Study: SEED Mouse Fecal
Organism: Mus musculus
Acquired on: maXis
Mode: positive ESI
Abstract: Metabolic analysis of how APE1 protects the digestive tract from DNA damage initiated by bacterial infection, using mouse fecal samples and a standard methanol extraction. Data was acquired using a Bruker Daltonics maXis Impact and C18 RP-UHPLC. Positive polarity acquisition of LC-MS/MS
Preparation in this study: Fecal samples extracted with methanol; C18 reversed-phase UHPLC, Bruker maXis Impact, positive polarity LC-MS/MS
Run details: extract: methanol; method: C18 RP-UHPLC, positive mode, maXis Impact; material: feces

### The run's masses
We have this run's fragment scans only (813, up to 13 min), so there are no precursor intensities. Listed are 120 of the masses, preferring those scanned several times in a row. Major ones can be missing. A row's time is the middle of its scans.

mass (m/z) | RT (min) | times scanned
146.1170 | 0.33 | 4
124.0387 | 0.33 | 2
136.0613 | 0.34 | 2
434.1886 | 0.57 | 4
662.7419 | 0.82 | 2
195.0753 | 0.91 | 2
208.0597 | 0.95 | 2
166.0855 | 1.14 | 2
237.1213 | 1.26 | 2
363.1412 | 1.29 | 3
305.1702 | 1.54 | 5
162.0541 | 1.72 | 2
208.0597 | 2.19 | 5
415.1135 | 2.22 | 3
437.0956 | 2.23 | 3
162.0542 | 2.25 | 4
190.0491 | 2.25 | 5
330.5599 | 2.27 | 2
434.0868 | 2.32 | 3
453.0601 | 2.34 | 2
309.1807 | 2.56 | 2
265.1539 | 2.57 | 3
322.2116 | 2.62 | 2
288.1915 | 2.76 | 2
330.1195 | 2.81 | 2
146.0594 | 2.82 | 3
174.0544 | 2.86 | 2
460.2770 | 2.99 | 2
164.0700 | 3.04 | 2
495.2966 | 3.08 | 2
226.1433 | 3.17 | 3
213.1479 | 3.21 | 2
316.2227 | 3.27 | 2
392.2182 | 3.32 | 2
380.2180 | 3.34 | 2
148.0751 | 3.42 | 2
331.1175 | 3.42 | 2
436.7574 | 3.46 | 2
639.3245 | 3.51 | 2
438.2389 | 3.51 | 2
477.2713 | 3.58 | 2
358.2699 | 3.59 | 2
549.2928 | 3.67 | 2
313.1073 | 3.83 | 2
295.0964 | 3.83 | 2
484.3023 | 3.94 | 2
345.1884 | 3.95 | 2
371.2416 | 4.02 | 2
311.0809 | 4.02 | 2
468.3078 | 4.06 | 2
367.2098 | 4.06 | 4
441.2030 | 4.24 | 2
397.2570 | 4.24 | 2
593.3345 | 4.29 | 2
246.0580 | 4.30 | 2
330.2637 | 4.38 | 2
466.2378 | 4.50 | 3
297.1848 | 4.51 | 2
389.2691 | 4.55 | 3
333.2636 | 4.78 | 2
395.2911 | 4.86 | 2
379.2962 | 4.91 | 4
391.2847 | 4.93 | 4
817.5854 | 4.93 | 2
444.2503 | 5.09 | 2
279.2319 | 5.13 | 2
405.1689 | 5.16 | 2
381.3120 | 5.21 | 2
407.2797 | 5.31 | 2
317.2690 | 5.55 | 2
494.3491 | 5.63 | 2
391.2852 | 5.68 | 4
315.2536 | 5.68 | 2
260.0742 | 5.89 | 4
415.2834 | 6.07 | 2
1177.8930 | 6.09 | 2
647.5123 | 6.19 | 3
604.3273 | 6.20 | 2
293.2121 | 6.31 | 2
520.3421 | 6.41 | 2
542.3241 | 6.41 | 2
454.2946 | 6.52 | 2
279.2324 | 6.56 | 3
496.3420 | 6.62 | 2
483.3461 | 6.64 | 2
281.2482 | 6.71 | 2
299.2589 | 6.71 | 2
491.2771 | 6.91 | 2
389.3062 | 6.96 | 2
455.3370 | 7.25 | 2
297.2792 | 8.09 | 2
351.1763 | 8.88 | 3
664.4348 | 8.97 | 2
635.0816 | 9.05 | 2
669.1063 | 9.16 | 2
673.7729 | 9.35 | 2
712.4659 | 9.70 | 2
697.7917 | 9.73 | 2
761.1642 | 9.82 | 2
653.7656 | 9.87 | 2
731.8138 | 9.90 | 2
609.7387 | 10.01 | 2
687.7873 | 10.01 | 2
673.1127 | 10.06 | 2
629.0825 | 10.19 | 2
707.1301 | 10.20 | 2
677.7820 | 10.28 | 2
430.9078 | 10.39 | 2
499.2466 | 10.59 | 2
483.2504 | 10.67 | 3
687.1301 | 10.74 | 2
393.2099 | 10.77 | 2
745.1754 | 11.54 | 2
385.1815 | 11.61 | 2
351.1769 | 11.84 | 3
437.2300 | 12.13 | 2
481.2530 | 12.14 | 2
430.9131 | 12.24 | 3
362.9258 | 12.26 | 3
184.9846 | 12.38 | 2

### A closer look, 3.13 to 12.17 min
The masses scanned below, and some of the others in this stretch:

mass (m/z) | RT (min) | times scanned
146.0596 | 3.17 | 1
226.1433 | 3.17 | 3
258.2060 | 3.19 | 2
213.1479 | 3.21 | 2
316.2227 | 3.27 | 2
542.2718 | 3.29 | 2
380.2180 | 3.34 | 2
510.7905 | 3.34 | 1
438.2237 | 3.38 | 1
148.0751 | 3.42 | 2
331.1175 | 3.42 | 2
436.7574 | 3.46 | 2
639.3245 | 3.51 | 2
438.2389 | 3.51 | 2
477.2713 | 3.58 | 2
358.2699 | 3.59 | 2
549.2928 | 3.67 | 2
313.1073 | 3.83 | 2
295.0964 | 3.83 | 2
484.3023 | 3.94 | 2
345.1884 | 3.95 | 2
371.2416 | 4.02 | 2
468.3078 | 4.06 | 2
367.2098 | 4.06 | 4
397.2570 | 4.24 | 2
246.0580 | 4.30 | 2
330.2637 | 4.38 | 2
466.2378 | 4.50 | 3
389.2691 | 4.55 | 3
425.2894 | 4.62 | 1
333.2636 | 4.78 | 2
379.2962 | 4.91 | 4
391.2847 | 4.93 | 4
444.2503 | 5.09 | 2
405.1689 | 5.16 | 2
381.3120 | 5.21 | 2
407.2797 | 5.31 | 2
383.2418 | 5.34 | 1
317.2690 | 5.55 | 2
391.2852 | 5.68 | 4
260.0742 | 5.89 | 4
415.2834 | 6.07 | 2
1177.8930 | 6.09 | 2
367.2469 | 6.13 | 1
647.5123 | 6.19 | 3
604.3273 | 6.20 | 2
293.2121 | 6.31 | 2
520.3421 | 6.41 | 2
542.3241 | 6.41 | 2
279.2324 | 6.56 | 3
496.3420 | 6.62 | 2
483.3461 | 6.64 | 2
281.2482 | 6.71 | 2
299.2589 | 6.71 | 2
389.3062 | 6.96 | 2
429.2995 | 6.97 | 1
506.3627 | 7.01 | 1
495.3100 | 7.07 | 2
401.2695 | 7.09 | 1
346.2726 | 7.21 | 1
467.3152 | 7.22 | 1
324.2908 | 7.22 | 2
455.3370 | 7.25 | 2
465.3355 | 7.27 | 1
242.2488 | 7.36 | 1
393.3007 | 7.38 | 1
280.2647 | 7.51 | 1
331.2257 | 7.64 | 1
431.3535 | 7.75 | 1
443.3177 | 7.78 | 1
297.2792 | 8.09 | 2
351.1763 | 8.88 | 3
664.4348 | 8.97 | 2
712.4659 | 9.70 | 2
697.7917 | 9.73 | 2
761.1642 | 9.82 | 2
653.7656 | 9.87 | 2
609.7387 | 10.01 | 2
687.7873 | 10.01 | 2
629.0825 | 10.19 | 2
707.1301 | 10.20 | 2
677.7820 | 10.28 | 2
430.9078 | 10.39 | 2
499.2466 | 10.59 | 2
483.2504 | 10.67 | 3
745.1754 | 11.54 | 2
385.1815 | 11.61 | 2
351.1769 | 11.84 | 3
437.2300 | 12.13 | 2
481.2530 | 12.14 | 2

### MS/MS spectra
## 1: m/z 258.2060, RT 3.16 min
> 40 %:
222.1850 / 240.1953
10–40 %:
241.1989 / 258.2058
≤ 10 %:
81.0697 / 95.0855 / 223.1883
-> Ion C14H28NO3+, likely [M+H]+ of C14H27NO3; structure open.
Chance of each structure for C14H27NO3 [M+H]+: CC1NC(CCCCCCCC(=O)O)CCC1O: 21% | not listed: 79%
Assigned peaks: 81.0697 C6H9+ | 95.0855 C7H11+ | 222.1850 C14H24NO+ loss of 2 H2O | 240.1953 C14H26NO2+ loss of H2O | 258.2058 precursor

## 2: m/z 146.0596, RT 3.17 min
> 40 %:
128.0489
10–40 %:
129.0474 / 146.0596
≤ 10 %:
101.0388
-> Ion formula C9H8NO+; adduct and structure open. Likely class: Isoquinolines and derivatives.
Assigned peaks: 101.0388 C8H5+ loss of CH3NO | 128.0489 C9H6N+ loss of H2O | 146.0596 precursor

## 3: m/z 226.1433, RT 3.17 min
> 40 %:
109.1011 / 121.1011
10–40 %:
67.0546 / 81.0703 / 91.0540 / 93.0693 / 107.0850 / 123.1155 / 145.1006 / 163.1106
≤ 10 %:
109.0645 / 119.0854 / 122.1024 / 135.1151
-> Ion formula C12H20NO3+; adduct and structure open.
Assigned peaks: 67.0546 C5H7+ | 81.0703 C6H9+ | 91.0540 C7H7+ | 93.0693 C7H9+ | 107.0850 C8H11+ | 109.0645 C7H9O+ | 109.1011 C8H13+ | 119.0854 C9H11+ | 121.1011 C9H13+ | 123.1155 C9H15+ | 135.1151 C10H15+ loss of C2H5NO3 | 145.1006 C11H13+ | 163.1106 C11H15O+ loss of CH5NO2

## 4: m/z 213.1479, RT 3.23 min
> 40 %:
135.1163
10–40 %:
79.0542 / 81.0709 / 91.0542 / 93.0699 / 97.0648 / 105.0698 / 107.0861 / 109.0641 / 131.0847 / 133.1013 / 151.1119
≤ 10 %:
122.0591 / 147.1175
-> Ion formula C12H21O3+; adduct and structure open.
Chance of each structure for C12H20O3 [M+H]+: Dihydrojasmonic Acid, CCCCCC1C(=O)CCC1CC(=O)O: 19% | not listed: 81%
Assigned peaks: 79.0542 C6H7+ | 81.0709 C6H9+ | 91.0542 C7H7+ | 93.0699 C7H9+ | 97.0648 C6H9O+ | 105.0698 C8H9+ | 107.0861 C8H11+ | 109.0641 C7H9O+ | 131.0847 C10H11+ | 133.1013 C10H13+ | 135.1163 C10H15+ loss of C2H6O3 | 147.1175 C11H15+ | 151.1119 C10H15O+ loss of C2H6O2

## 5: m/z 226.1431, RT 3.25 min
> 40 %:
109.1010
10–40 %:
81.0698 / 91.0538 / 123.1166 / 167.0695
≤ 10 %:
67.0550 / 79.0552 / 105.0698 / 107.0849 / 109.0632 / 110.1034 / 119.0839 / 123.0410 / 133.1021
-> Ion formula C12H20NO3+; adduct and structure open.
Assigned peaks: 67.0550 C5H7+ | 79.0552 C6H7+ | 81.0698 C6H9+ | 91.0538 C7H7+ | 105.0698 C8H9+ | 107.0849 C8H11+ | 109.0632 C7H9O+ | 109.1010 C8H13+ | 119.0839 C9H11+ | 123.1166 C9H15+ | 133.1021 C10H13+ loss of C2H7NO3 | 167.0695 C9H11O3+ loss of C3H9N

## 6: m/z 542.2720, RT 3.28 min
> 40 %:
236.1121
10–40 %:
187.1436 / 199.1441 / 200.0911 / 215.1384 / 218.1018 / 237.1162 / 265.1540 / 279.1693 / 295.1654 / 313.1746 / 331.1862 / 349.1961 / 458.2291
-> Ion C25H40N3O10+, likely [M+H]+ of C25H39N3O10; structure open. Likely class: Carboxylic acids and derivatives.
Chance of each structure for C25H39N3O10 [M+H]+: CC(C)CC(NC(=O)C(NCC(=O)C(O)C(O)C(O)CO)C(C)O)C(=O)NC(Cc1ccccc1)C(=O)O (in silico): 15% | CCC(C)C(NC(=O)C(NCC(=O)C(O)C(O)C(O)CO)C(C)O)C(=O)NC(Cc1ccccc1)C(=O)O (in silico): 3% | not listed: 82%
Assigned peaks: 187.1436 C9H19N2O2+ | 199.1441 C10H19N2O2+ | 200.0911 C9H14NO4+ | 215.1384 C10H19N2O3+ | 218.1018 C9H16NO5+ | 236.1121 C9H18NO6+ | 265.1540 C14H21N2O3+ | 279.1693 C15H23N2O3+ | 295.1654 C15H23N2O4+ | 313.1746 C15H25N2O5+ | 331.1862 C15H27N2O6+ | 349.1961 C15H29N2O7+ | 458.2291 C24H32N3O6+

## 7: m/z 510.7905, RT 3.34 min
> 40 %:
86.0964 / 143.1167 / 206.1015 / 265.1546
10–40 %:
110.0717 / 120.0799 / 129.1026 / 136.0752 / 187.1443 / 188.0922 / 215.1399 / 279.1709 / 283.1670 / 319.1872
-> Low-mass fragments fit 86.0964 C5H12N+. Commonly read as 86.0964 (leucine or isoleucine immonium), though other structures fit.

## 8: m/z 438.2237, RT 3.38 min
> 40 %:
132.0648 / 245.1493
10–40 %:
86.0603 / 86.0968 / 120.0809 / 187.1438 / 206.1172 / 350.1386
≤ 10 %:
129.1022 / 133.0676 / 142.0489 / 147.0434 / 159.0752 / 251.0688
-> Low-mass fragments fit 132.0648 C5H10NO3+, 120.0809 C8H10N+, 86.0968 C5H12N+, 86.0603 C4H8NO+. Commonly read as 120.0809 (phenylalanine immonium), 86.0968 (leucine or isoleucine immonium), though other structures fit. Ranked ion formulas (unconfirmed): C21H32N3O7+ 0.15.

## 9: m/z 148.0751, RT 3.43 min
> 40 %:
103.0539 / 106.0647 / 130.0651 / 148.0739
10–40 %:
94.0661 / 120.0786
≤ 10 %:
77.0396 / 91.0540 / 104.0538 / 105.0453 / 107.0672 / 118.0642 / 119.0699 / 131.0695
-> Formula C9H9NO, ion [M+H]+. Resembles Indole-3-carbinol (OCc1c[nH]c2ccccc12) but not peak for peak; possibly an isomer. (Organoheterocyclic compounds / Indoles and derivatives).
Assigned peaks: 77.0396 C6H5+ loss of C3H5NO | 94.0661 C6H8N+ loss of C3H2O | 103.0539 C8H7+ loss of CH3NO | 106.0647 C7H8N+ loss of C2H2O | 118.0642 C8H8N+ loss of CH2O | 130.0651 C9H8N+ loss of H2O | 148.0739 precursor

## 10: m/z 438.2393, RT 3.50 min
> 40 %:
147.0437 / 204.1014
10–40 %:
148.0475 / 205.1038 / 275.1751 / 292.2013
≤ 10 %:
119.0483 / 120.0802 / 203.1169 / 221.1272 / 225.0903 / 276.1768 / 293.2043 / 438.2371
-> Tentative: Dicoumaroyl Spermidine (C25H31N3O4, [M+H]+), O=C(C=Cc1ccc(O)cc1)NCCCCNCCCNC(=O)C=Cc1ccc(O)cc1, or a close isomer.
Assigned peaks: 119.0483 C8H7O+ | 147.0437 C9H7O2+ | 203.1169 C12H15N2O+ | 204.1014 C12H14NO2+ | 221.1272 C12H17N2O2+ | 275.1751 C16H23N2O2+ | 292.2013 C16H26N3O2+ | 438.2371 precursor

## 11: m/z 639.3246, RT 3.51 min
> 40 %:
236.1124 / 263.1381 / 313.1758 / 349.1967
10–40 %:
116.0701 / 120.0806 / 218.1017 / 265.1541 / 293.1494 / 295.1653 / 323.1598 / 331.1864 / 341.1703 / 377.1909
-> Ion C30H47N4O11+, likely [M+H]+ of C30H46N4O11; structure open. Likely class: Carboxylic acids and derivatives.
Chance of each structure for C30H46N4O11 [M+H]+: CC(C)CC(NC(=O)C(NCC(=O)C(O)C(O)C(O)CO)C(C)O)C(=O)NC(Cc1ccccc1)C(=O)N1CCCC1C(=O)O (in silico): 9% | CCC(C)C(NC(=O)C(NCC(=O)C(O)C(O)C(O)CO)C(C)O)C(=O)NC(Cc1ccccc1)C(=O)N1CCCC1C(=O)O (in silico): 9% | not listed: 82%
Assigned peaks: 116.0701 C5H10NO2+ | 120.0806 C8H10N+ | 218.1017 C9H16NO5+ | 236.1124 C9H18NO6+ | 263.1381 C14H19N2O3+ | 265.1541 C14H21N2O3+ | 293.1494 C15H21N2O4+ | 295.1653 C15H23N2O4+ | 313.1758 C15H25N2O5+ | 323.1598 C16H23N2O5+ | 331.1864 C15H27N2O6+ | 341.1703 C16H25N2O6+

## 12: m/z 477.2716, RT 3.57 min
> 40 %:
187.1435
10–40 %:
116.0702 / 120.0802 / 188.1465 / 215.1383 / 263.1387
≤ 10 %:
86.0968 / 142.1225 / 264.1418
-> Ion C24H37N4O6+, likely [M+H]+ of C24H36N4O6; structure open. Likely class: Polypeptides.
Chance of each structure for C24H36N4O6 [M+H]+: CCC(C)C(NC(=O)C(N)C(C)O)C(=O)NC(Cc1ccccc1)C(=O)N1CCCC1C(=O)O (in silico): 13% | CC(C)CC(NC(=O)C(N)C(C)O)C(=O)NC(Cc1ccccc1)C(=O)N1CCCC1C(=O)O (in silico): 8% | not listed: 79%
Assigned peaks: 86.0968 C5H12N+ | 116.0702 C5H10NO2+ | 120.0802 C8H10N+ | 142.1225 C8H16NO+ | 187.1435 C9H19N2O2+ | 215.1383 C10H19N2O3+ | 263.1387 C14H19N2O3+

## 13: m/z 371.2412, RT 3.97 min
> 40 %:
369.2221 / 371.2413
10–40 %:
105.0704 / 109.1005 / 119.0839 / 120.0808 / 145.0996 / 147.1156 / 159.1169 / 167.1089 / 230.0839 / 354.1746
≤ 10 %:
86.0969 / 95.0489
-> Low-mass fragments fit 159.1169 C12H15+, 120.0808 C8H10N+, 105.0704 C8H9+, 86.0969 C5H12N+. Commonly read as 120.0808 (phenylalanine immonium), though other structures fit.

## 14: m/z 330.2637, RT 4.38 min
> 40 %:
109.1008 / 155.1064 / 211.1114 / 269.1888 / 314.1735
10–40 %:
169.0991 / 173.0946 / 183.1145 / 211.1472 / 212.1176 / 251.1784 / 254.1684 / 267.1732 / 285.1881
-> Ion formula C18H36NO4+; adduct and structure open. A better scan would help confirm this. Some main peaks are unassigned, so the spectrum may be mixed.

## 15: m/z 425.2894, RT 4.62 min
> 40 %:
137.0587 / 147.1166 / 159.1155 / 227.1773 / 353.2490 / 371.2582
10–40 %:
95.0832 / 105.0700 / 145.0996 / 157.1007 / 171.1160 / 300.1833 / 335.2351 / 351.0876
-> Ion C24H41O6+, likely [M+H]+ of C24H40O6; structure open. Likely class: Steroids and steroid derivatives.
Chance of each structure for C24H40O6 [M+H]+: CC(CCC(=O)O)C1CCC2C3C(O)C(O)C4CC(O)C(O)CC4(C)C3CCC12C: 8% | CC(CCC(=O)O)C1CCC2C3C(O)C(O)C4CC(O)CCC4(C)C3CC(O)C12C: 4% | 2b-Hydroxycholate, CC(CCC(=O)O)C1CCC2C3C(O)CC4CC(O)C(O)CC4(C)C3CC(O)C12C: 4% | not listed: 84%
Assigned peaks: 105.0700 C8H9+ | 137.0587 C8H9O2+ | 145.0996 C11H13+ | 147.1166 C11H15+ | 157.1007 C12H13+ | 159.1155 C12H15+ | 171.1160 C13H15+ | 227.1773 C17H23+ | 335.2351 C24H31O+ | 353.2490 C24H33O2+ | 371.2582 C24H35O3+ loss of 3 H2O

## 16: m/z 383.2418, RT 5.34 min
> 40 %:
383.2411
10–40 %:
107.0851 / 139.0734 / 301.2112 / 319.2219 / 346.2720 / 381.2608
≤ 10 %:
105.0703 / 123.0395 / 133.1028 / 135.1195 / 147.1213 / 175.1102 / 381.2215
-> Low-mass fragments fit 105.0703 C8H9+.

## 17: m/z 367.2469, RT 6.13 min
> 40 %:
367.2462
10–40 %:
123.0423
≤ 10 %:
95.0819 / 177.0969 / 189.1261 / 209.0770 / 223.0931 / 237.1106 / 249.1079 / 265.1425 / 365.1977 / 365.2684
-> Ion C19H36NaO5+, likely [M+Na]+ of C19H36O5; structure open. Likely class: Fatty Acyls. This ion alone may not settle the call.
Assigned peaks: 123.0423 C5H8NaO2+ | 209.0770 C9H14NaO4+ | 223.0931 C10H16NaO4+ | 237.1106 C11H18NaO4+ | 265.1425 C13H22NaO4+ | 367.2462 precursor

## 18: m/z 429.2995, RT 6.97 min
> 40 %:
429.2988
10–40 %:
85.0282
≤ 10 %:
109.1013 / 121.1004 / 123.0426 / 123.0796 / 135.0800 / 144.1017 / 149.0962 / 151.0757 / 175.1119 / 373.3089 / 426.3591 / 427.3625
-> Likely Methyl Deoxycholate, COC(=O)CCC(C)C1CCC2C3CCC4CC(O)CCC4(C)C3CC(O)C12C or a close isomer (C25H42O4, [M+Na]+). Likely class: Steroids and steroid derivatives. This ion alone may not settle the call.
Assigned peaks: 85.0282 C4H5O2+ | 109.1013 C8H13+ | 121.1004 C9H13+ | 123.0796 C8H11O+ | 135.0800 C9H11O+ | 149.0962 C10H13O+ | 151.0757 C9H11O2+ | 175.1119 C12H15O+ | 429.2988 precursor

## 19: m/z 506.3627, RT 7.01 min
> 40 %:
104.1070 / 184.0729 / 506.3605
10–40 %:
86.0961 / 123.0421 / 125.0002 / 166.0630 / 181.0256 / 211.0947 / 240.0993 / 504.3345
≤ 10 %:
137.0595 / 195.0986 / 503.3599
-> Probably LPC O-18:2, C26H52NO6P, as [M+H]+.
Assigned peaks: 86.0961 C5H12N+ | 104.1070 C5H14NO+ | 125.0002 C2H6O4P+ | 137.0595 C8H9O2+ | 166.0630 C5H13NO3P+ | 181.0256 C5H10O5P+ | 184.0729 C5H15NO4P+ | 506.3605 precursor

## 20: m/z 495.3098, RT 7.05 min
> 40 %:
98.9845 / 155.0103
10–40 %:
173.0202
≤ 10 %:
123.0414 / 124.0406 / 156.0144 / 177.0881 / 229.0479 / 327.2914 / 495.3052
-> Ion C24H48O8P+, likely [M+H]+ of C24H47O8P; structure open.
Assigned peaks: 98.9845 H4O4P+ | 155.0103 C3H8O5P+ | 173.0202 C3H10O6P+ | 327.2914 C20H39O3+ | 495.3052 precursor

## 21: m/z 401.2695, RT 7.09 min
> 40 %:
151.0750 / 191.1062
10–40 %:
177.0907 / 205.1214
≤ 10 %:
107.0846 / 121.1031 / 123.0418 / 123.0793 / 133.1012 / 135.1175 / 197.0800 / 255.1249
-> [M+H]+ of C25H36O4; best candidate, uncertain: 11'-carboxy-gamma-tocotrienol, CC(=CCCC1(C)CCc2cc(O)c(C)c(C)c2O1)CCC=C(C)CCC(=O)O. Likely class: Prenol lipids.
Chance of each structure for C25H36O4 [M+H]+: 11'-carboxy-gamma-tocotrienol, CC(=CCCC1(C)CCc2cc(O)c(C)c(C)c2O1)CCC=C(C)CCC(=O)O: 55% | not listed: 45%
Assigned peaks: 107.0846 C8H11+ | 123.0793 C8H11O+ | 133.1012 C10H13+ | 135.1175 C10H15+ | 151.0750 C9H11O2+ | 177.0907 C11H13O2+ | 191.1062 C12H15O2+ | 197.0800 C10H13O4+ | 205.1214 C13H17O2+

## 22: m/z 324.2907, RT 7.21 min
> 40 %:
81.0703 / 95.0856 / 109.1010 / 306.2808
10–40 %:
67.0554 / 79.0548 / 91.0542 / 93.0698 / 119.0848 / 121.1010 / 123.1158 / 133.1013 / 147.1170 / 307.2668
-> Ion C20H38NO2+, likely [M+H]+ of C20H37NO2; structure open.
Assigned peaks: 67.0554 C5H7+ | 79.0548 C6H7+ | 81.0703 C6H9+ | 91.0542 C7H7+ | 93.0698 C7H9+ | 95.0856 C7H11+ | 109.1010 C8H13+ | 119.0848 C9H11+ | 121.1010 C9H13+ | 123.1158 C9H15+ | 133.1013 C10H13+ | 147.1170 C11H15+ | 306.2808 C20H36NO+ loss of H2O

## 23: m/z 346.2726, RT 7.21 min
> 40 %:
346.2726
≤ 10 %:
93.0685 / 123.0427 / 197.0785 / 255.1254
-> Comes out with scan 22, and together they fit one molecule, C20H37NO2, as [M+H]+ there and [M+Na]+ here. The ion is then C20H37NNaO2+.

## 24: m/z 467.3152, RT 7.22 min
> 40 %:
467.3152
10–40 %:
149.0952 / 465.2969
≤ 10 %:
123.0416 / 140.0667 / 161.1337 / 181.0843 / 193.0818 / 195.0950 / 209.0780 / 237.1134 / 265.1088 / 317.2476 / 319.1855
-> Ion C28H44NaO4+, likely [M+Na]+ of C28H44O4; structure open. Likely class: Prenol lipids. This ion alone may not settle the call.
Assigned peaks: 123.0416 C5H8NaO2+ | 161.1337 C12H17+ | 193.0818 C9H14NaO3+ | 209.0780 C9H14NaO4+ | 237.1134 C13H17O4+ | 319.1855 C17H28NaO4+ | 467.3152 precursor

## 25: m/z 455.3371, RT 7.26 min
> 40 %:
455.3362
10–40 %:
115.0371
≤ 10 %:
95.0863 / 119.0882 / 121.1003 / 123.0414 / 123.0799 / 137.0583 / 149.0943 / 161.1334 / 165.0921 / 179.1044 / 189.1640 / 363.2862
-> Best ion formula, uncertain: C24H48NaO6+. A better scan would help confirm this.
Assigned peaks: 95.0863 C7H11+ | 115.0371 C3H8NaO3+ | 123.0414 C5H8NaO2+ | 123.0799 C8H11O+ | 149.0943 C8H14NaO+ | 161.1334 C12H17+ | 165.0921 C10H13O2+ | 179.1044 C9H16NaO2+ | 189.1640 C14H21+ | 455.3362 precursor

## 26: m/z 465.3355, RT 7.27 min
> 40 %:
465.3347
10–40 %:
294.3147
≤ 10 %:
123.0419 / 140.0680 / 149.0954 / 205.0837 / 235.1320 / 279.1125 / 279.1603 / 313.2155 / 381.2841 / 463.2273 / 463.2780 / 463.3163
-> Best ion formula, uncertain: C24H50O6P+. A better scan would help confirm this.

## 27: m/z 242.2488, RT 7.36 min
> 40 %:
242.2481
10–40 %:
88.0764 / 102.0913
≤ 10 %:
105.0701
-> Ion C15H32NO+, likely [M+H]+ of C15H31NO; structure open.
Chance of each structure for C15H31NO [M+H]+: N-tridecylacetamide, CCCCCCCCCCCCCNC(C)=O: 33% | N-undecylbutanamide, CCCCCCCCCCCNC(=O)CCC: 11% | N-(9-methyldecyl)butanamide, CCCC(=O)NCCCCCCCCC(C)C: 8% | N-methyltetradecanamide, CCCCCCCCCCCCCC(=O)NC: 8% | Pentadecanamide, CCCCCCCCCCCCCCC(N)=O: 7% | not listed: 33%
Assigned peaks: 88.0764 C4H10NO+ | 102.0913 C5H12NO+ | 242.2481 precursor

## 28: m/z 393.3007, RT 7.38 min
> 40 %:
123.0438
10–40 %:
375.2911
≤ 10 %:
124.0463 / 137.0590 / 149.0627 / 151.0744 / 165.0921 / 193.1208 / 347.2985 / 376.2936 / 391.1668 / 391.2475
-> Ion C24H41O4+, likely [M+H]+ of C24H40O4; structure open. A better scan would help confirm this.
Assigned peaks: 123.0438 C7H7O2+ | 137.0590 C8H9O2+ | 151.0744 C9H11O2+ | 165.0921 C10H13O2+ | 193.1208 C12H17O2+ | 375.2911 C24H39O3+ loss of H2O

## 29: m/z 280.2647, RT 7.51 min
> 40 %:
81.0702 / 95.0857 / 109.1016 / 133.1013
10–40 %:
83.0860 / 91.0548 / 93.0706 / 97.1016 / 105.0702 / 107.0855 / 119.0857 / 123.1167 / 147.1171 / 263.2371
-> Probably FA 18:2 amide, C18H33NO, as [M+H]+.
Assigned peaks: 81.0702 C6H9+ | 83.0860 C6H11+ | 91.0548 C7H7+ | 93.0706 C7H9+ | 95.0857 C7H11+ | 97.1016 C7H13+ | 105.0702 C8H9+ | 107.0855 C8H11+ | 109.1016 C8H13+ | 119.0857 C9H11+ | 123.1167 C9H15+ | 133.1013 C10H13+ | 147.1171 C11H15+ | 263.2371 C18H31O+ loss of NH3

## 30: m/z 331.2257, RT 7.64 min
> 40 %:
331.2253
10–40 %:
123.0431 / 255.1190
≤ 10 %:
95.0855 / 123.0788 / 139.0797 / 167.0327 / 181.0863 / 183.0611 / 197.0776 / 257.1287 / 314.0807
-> Best ion formula, uncertain: C21H31O3+. A better scan would help confirm this.

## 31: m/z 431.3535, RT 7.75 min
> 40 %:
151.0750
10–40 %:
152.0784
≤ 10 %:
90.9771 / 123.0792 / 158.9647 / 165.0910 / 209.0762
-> Ion C28H47O3+, likely [M+H]+ of C28H46O3; structure open. Likely class: Prenol lipids. A better scan would help confirm this.
Chance of each structure for C28H46O3 [M+H]+: Cc1c(O)cc2c(c1C)OC(C)(C(=O)CCC(C)CCCC(C)CCCC(C)C)CC2 (in silico): 7% | Cc1c(O)cc2c(c1C)OC(C)(CCCC(C)CCCC(C)CCCC(C)C)CC2=O: 4% | not listed: 89%
Assigned peaks: 123.0792 C8H11O+ | 151.0750 C9H11O2+ | 165.0910 C10H13O2+

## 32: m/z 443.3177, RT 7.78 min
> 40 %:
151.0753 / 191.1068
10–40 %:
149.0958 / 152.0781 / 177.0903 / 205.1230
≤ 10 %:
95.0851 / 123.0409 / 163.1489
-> Tentatively CC(=CCCC1(C)CCc2c(C)c(O)cc(C)c2O1)CCC=C(C)CCCC(C)C(=O)O or a related isomer (C28H42O4, [M+H]+). Likely class: Prenol lipids.
Chance of each structure for C28H42O4 [M+H]+: CC(=CCCC1(C)CCc2c(C)c(O)cc(C)c2O1)CCC=C(C)CCCC(C)C(=O)O: 8% | COc1cc(C)c2c(c1)CCC(C)(CCC=C(C)CCC=C(C)CCCC(C)C(=O)O)O2: 8% | CC(=CCCC1(C)CCc2cc(O)c(C)c(C)c2O1)CCC=C(C)CCCC(C)C(=O)O (in silico): 7% | COC(=O)C(C)CCCC(C)=CCCC(C)=CCCC1(C)CCc2cc(O)cc(C)c2O1: 4% | not listed: 73%
Assigned peaks: 95.0851 C7H11+ | 149.0958 C10H13O+ | 151.0753 C9H11O2+ | 163.1489 C12H19+ | 177.0903 C11H13O2+ | 191.1068 C12H15O2+ | 205.1230 C13H17O2+

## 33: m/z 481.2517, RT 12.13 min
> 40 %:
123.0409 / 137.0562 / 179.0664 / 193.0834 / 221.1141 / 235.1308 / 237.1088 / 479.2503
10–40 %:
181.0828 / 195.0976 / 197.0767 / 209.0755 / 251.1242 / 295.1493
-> Best ion formula, uncertain: C24H30N10Na+. This ion alone may not settle the call.
Assigned peaks: 237.1088 C12H14N4Na+ | 251.1242 C13H16N4Na+

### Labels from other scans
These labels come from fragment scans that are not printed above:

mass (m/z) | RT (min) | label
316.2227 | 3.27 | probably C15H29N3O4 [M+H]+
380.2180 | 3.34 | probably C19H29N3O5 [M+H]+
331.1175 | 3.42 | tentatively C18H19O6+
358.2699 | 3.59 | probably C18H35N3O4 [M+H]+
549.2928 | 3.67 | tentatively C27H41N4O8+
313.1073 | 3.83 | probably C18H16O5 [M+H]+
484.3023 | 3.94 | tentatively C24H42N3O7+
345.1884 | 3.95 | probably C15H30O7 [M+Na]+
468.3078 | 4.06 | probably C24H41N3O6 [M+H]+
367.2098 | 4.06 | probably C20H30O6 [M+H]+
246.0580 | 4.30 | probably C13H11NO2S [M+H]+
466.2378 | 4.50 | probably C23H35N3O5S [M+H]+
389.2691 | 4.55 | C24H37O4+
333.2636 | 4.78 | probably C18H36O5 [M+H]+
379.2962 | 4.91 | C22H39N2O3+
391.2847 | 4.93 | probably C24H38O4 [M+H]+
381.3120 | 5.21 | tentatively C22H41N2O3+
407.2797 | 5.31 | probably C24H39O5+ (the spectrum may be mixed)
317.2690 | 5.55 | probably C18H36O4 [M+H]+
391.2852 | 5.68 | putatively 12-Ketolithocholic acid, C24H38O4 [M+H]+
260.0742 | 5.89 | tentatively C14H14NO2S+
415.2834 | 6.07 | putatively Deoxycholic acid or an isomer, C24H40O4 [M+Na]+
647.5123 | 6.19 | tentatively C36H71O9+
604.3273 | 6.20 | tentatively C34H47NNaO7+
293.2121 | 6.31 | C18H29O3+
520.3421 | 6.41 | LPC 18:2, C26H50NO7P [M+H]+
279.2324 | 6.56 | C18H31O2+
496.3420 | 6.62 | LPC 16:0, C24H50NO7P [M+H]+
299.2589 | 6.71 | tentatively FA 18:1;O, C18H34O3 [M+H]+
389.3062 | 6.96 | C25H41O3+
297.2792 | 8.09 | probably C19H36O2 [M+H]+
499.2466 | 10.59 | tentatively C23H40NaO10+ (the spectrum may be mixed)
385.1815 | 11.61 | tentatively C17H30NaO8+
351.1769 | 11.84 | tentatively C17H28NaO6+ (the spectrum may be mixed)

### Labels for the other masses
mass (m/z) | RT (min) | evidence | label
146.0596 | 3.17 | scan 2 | C9H8NO+
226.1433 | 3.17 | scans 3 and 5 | C12H20NO3+
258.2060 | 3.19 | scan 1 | probably C14H27NO3 [M+H]+
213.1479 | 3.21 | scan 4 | C12H21O3+
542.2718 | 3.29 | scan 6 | probably C25H39N3O10 [M+H]+
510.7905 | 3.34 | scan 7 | unassigned
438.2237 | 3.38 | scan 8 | unassigned
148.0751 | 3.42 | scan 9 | tentatively Indole-3-carbinol or an isomer, C9H9NO [M+H]+
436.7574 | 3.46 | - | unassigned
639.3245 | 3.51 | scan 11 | probably C30H46N4O11 [M+H]+
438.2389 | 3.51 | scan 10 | tentatively Dicoumaroyl Spermidine or an isomer, C25H31N3O4 [M+H]+
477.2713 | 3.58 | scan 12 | probably C24H36N4O6 [M+H]+
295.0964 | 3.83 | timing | probably [M+H-H2O]+ of the molecule that gives 313.1073 (C18H16O5)
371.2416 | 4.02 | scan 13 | unassigned
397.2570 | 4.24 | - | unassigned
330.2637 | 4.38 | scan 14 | probably C18H36NO4+ (the spectrum may be mixed)
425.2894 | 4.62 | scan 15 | probably C24H40O6 [M+H]+
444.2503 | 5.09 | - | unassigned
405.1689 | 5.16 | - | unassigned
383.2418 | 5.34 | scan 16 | unassigned
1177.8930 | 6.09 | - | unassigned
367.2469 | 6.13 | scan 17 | probably C19H36O5 [M+Na]+
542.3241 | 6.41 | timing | probably [M+Na]+ of the molecule that gives 520.3421 (LPC 18:2)
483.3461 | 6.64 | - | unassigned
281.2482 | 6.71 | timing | probably [M+H-H2O]+ of the molecule that gives 299.2589 (tentatively FA 18:1;O)
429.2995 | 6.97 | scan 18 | likely Methyl Deoxycholate or an isomer, C25H42O4 [M+Na]+
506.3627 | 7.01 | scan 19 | likely LPC O-18:2, C26H52NO6P [M+H]+
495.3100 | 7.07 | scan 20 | probably C24H47O8P [M+H]+
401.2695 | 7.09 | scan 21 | tentatively 11'-carboxy-gamma-tocotrienol, C25H36O4 [M+H]+
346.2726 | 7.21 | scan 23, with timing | probably [M+Na]+ of the molecule that gives 324.2908 (C20H37NO2)
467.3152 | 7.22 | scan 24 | probably C28H44O4 [M+Na]+
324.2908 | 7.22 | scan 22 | probably C20H37NO2 [M+H]+
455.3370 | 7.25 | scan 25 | tentatively C24H48NaO6+
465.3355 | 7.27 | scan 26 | tentatively C24H50O6P+
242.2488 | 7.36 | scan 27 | probably C15H31NO [M+H]+
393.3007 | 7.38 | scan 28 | probably C24H40O4 [M+H]+
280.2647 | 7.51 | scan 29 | likely FA 18:2 amide, C18H33NO [M+H]+
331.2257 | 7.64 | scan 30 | tentatively C21H31O3+
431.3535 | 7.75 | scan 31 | probably C28H46O3 [M+H]+
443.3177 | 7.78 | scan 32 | tentatively CC(=CCCC1(C)CCc2c(C)c(O)cc(C)c2O1)CCC=C(C)CCCC(C)C(=O)O or an isomer, C28H42O4 [M+H]+
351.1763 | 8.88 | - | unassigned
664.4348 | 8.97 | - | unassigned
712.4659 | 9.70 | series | probably a PEG-type polymer or detergent, in a series with steps of C2H4O
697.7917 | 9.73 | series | probably a PEG-type polymer or detergent, in a series with steps of C2H4O
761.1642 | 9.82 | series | probably a PEG-type polymer or detergent, in a series with steps of C2H4O
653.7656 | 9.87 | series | probably a PEG-type polymer or detergent, in a series with steps of C2H4O
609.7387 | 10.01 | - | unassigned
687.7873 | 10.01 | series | probably a PEG-type polymer or detergent, in a series with steps of C2H4O
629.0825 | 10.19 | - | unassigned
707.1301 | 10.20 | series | probably a PEG-type polymer or detergent, in a series with steps of C2H4O
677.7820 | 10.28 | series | probably a PEG-type polymer or detergent, in a series with steps of C2H4O
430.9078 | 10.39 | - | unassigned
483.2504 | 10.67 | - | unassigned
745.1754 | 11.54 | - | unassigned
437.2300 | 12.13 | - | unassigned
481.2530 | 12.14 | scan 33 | tentatively C24H30N10Na+

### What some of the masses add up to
- At 3.83 min, 2 masses probably come from one molecule, C18H16O5: 313.1073 [M+H]+ and 295.0964 [M+H-H2O]+.
- At 6.41 min, 2 masses probably come from one molecule, LPC 18:2 (C26H50NO7P): 520.3421 [M+H]+ and 542.3241 [M+Na]+.
- At 6.71 min, 2 masses probably come from one molecule, tentatively FA 18:1;O (C18H34O3): 299.2589 [M+H]+ and 281.2482 [M+H-H2O]+.
- At 7.22 min, 2 masses probably come from one molecule, C20H37NO2: 324.2908 [M+H]+ and 346.2726 [M+Na]+.